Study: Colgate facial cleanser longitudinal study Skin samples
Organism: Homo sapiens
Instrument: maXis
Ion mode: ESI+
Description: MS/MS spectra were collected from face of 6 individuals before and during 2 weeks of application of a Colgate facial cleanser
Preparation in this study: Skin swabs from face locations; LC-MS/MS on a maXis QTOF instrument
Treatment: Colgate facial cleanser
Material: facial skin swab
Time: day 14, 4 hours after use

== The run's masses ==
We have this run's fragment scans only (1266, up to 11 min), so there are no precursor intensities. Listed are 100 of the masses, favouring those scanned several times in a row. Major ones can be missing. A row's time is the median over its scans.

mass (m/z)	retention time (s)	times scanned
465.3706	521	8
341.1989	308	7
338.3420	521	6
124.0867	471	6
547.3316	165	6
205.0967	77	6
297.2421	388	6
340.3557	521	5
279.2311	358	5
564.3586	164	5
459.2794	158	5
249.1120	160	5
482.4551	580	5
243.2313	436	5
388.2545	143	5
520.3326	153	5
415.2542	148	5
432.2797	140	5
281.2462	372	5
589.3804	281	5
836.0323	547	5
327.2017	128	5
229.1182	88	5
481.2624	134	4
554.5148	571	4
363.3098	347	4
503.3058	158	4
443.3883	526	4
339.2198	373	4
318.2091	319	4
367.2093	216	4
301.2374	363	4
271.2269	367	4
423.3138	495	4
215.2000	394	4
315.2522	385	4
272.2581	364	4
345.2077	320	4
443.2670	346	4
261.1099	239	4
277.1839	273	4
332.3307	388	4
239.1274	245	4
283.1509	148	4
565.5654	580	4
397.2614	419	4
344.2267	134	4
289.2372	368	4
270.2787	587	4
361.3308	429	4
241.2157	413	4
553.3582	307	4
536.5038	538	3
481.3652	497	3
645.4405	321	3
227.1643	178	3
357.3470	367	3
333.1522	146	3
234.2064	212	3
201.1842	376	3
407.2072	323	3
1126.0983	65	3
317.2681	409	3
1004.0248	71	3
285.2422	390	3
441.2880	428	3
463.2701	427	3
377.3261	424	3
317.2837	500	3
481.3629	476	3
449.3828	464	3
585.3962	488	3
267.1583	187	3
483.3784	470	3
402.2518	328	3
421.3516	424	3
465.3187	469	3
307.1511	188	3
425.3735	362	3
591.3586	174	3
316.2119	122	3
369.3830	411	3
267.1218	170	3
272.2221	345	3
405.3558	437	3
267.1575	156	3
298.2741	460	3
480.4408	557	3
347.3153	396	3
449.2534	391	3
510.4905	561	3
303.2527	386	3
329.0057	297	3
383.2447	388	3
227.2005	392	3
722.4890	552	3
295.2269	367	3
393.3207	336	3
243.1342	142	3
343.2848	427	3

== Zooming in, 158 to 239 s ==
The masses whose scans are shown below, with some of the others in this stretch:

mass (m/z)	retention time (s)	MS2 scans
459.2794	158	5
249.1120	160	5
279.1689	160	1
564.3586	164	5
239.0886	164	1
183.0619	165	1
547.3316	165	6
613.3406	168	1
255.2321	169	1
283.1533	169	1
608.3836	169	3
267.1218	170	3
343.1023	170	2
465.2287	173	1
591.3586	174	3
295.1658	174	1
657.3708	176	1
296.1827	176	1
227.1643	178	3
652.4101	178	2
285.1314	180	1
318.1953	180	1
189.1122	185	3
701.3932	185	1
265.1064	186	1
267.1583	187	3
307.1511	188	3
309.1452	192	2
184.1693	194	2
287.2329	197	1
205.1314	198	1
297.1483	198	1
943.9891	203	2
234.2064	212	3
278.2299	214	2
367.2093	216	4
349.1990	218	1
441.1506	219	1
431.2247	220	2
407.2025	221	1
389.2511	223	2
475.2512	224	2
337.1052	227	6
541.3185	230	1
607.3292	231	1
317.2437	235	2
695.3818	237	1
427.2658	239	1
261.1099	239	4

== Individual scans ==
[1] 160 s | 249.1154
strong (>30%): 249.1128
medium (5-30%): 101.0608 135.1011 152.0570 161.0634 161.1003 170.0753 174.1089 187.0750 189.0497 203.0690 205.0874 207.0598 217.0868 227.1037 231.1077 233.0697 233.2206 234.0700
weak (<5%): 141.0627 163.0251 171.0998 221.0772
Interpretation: By mass alone: 135.1011 C6H15O3+, 101.0608 C5H9O2+.

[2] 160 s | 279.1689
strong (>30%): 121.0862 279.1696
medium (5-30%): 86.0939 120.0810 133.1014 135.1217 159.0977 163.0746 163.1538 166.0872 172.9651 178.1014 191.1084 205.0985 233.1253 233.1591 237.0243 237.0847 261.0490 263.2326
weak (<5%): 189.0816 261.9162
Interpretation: Ion formula probably C15H23N2O3+.

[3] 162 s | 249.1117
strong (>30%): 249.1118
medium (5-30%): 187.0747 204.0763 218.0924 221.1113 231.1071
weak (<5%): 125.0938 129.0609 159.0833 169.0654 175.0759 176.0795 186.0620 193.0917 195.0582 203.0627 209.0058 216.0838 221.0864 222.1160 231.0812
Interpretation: Ion formula probably C14H17O4+.

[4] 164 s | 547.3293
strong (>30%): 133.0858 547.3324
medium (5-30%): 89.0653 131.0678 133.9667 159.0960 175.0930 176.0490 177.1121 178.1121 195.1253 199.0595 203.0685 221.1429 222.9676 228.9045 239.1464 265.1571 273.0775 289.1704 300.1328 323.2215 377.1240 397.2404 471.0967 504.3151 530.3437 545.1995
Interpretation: Ion formula probably C24H51O13+. A better scan would help confirm this.

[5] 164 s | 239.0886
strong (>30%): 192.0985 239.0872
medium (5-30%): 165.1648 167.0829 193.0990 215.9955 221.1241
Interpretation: Composition C10H16NaO5+; not identified further. Another ion of the same compound would help confirm this.

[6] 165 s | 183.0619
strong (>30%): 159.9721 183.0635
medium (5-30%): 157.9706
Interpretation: Reads as inorganic or metal-containing ion. A better scan would help confirm this.

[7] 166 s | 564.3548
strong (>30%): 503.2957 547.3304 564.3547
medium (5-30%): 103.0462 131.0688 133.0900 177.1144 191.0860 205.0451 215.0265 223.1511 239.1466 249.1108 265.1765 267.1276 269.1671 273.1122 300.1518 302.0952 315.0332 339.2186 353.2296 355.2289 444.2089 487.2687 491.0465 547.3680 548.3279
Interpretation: Composition C24H54NO13+; not identified further. A better scan would help confirm this.

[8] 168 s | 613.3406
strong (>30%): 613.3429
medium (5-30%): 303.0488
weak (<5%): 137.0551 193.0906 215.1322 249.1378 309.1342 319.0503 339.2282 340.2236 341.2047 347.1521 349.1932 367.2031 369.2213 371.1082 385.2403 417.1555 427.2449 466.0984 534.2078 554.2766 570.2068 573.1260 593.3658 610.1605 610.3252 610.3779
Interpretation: Ion formula probably C26H54NaO14+. Another ion of the same compound would help confirm this.

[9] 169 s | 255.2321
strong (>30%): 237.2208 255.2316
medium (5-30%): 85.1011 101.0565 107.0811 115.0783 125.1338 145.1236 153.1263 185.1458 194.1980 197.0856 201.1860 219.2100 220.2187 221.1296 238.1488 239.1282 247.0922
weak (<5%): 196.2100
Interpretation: Ion C16H31O2+, likely [M+H]+ of C16H30O2; structure open.

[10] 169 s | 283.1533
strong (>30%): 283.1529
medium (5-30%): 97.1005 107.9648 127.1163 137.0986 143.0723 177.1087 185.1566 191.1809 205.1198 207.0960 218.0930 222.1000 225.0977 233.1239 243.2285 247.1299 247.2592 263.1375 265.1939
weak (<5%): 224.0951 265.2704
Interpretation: Ion formula probably C15H23O5+. A better scan would help confirm this. Some main peaks are unassigned, so the spectrum may be mixed.

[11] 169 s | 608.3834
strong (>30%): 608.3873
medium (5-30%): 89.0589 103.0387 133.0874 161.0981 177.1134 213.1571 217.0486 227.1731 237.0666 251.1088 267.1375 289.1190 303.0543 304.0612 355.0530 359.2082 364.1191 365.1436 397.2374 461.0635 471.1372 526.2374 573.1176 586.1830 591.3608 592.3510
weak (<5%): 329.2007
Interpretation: Ion formula probably C26H58NO14+.

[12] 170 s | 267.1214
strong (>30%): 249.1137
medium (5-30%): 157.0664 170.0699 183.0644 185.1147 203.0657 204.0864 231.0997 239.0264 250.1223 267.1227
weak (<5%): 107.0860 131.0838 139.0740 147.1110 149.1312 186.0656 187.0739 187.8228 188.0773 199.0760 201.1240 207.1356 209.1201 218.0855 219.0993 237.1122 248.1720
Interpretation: Ion formula probably C14H19O5+.
Annotated peaks:
- m/z 107.0860 C8H11+
- m/z 139.0740 C8H11O2+
- m/z 149.1312 C11H17+
- m/z 183.0644 C9H11O4+ loss of C5H8O
- m/z 199.0760 C13H11O2+
- m/z 231.0997 C14H15O3+ loss of 2 H2O
- m/z 249.1137 C14H17O4+ loss of H2O
- m/z 267.1227 C14H19O5+ precursor
Possible structures for C14H18O5 [M+H]+ (probability):
- CCC(C)CC(=O)c1c(O)c(C)c(O)c(C=O)c1O (0.07)
- COc1c(C=O)c(O)c(C)c(O)c1C(=O)CC(C)C (0.06)
- 3-methoxyl-botryosphaerone D, CCc1c(OC)cc2c(c1O)C(=O)CC(OC)C2O (0.05)
- CCC(C)C(=O)c1c(O)c(C=O)c(O)c(C)c1OC (0.05)
- something else (0.77)

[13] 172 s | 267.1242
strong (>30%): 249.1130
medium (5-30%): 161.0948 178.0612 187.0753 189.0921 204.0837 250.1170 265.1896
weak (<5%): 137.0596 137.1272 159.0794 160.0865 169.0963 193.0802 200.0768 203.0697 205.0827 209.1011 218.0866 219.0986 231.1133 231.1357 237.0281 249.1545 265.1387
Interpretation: Ion formula probably C14H19O5+. Possibly formed in the source.
Annotated peaks:
- m/z 161.0948 C11H13O+
- m/z 187.0753 C12H11O2+
- m/z 189.0921 C12H13O2+ loss of C2H6O3
- m/z 203.0697 C12H11O3+
- m/z 249.1130 C14H17O4+ loss of H2O

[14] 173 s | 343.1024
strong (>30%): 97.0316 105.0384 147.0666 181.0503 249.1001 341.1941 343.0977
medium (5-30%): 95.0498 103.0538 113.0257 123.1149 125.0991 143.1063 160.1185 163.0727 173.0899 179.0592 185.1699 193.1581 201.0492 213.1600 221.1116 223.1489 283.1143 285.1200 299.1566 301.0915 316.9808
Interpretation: Ion formula probably C15H19O9+. A better scan would help confirm this. Some main peaks are unassigned, so the spectrum may be mixed.

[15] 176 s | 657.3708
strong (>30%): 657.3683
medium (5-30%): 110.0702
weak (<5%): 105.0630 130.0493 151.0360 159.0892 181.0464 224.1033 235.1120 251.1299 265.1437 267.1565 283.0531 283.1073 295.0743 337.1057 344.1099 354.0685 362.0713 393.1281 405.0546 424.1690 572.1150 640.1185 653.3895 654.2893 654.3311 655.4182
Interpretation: Ion formula probably C28H58NaO15+. Another ion of the same compound would help confirm this.

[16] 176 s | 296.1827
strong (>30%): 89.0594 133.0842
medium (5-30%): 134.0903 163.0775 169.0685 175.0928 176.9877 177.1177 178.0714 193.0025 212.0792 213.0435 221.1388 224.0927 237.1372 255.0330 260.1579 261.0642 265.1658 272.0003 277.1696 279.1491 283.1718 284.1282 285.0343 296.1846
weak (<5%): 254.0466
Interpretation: Ion formula probably C16H26NO4+. A better scan would help confirm this.

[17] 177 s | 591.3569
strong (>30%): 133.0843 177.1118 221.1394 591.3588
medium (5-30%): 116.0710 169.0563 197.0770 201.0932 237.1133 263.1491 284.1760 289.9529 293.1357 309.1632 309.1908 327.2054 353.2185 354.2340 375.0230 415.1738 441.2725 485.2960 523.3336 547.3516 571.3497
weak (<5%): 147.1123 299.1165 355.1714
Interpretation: [M+H]+ of C26H54O14, probably HO-PEG13-OH, OCCOCCOCCOCCOCCOCCOCCOCCOCCOCCOCCOCCOCCO.

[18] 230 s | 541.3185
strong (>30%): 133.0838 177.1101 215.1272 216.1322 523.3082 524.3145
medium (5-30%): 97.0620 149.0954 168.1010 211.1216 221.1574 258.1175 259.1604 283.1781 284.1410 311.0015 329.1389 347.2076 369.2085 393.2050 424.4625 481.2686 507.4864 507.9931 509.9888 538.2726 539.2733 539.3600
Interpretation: Ion formula probably C25H49O12+. A better scan would help confirm this. Some main peaks are unassigned, so the spectrum may be mixed.

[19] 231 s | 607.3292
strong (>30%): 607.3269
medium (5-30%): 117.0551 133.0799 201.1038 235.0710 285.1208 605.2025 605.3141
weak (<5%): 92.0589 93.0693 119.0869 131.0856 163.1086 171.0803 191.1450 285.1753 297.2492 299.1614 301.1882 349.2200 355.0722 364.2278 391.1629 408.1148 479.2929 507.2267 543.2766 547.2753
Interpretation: Composition C27H52NaO13+; not identified further. Another ion of the same compound would help confirm this.

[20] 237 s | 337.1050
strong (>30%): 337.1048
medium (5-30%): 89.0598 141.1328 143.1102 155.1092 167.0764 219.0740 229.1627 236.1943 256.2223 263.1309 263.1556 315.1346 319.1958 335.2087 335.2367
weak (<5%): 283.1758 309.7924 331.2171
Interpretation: Ion formula probably C18H18NaO5+. Another ion of the same compound would help confirm this.

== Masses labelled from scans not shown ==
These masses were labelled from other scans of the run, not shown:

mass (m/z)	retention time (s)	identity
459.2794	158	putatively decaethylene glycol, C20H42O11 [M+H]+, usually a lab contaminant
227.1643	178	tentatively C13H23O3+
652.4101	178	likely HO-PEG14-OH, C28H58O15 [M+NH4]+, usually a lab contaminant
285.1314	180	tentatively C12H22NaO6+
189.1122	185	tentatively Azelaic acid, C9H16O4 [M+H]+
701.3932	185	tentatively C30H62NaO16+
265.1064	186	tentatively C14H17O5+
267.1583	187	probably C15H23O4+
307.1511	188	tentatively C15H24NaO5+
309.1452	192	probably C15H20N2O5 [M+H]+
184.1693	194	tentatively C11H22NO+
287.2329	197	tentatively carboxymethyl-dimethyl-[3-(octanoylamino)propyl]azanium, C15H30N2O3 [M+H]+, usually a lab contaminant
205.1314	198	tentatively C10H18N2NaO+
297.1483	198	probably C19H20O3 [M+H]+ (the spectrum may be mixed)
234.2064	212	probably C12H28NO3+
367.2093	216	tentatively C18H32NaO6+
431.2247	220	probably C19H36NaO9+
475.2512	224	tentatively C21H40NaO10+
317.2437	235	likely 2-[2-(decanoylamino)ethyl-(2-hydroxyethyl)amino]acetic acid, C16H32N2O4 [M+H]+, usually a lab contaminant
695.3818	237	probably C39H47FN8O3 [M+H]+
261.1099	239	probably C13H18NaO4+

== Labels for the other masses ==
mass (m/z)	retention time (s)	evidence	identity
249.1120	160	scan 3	tentatively C14H17O4+
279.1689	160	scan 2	tentatively C15H23N2O3+
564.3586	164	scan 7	probably C24H54NO13+
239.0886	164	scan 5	probably C10H16NaO5+
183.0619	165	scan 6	probably an inorganic or metal-containing ion
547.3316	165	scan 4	tentatively C24H51O13+, in a PEG-type series, so probably a contaminant
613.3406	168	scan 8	tentatively C26H54NaO14+
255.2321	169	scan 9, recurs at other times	probably C16H30O2 [M+H]+ (perhaps background, or a peak's tail)
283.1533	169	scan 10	tentatively C15H23O5+ (the spectrum may be mixed)
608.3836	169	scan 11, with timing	probably [M+NH4]+ of the molecule that gives 591.3586 (likely HO-PEG13-OH), usually a lab contaminant
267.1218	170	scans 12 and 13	tentatively C14H19O5+
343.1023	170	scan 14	tentatively C15H19O9+ (the spectrum may be mixed)
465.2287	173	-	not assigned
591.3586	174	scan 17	likely HO-PEG13-OH, C26H54O14 [M+H]+, usually a lab contaminant
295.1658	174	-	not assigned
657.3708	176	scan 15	tentatively C28H58NaO15+
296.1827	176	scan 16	tentatively C16H26NO4+
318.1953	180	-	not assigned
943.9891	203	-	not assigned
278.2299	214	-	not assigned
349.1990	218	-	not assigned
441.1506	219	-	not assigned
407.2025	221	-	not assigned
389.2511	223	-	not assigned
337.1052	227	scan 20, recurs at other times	tentatively C18H18NaO5+ (perhaps background, or a peak's tail)
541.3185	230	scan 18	tentatively C25H49O12+ (the spectrum may be mixed)
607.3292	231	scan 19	probably C27H52NaO13+
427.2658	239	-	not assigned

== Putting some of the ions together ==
- At 174 s, 2 masses probably come from one molecule, likely HO-PEG13-OH (C26H54O14), usually a lab contaminant: 591.3586 [M+H]+ and 608.3836 [M+NH4]+.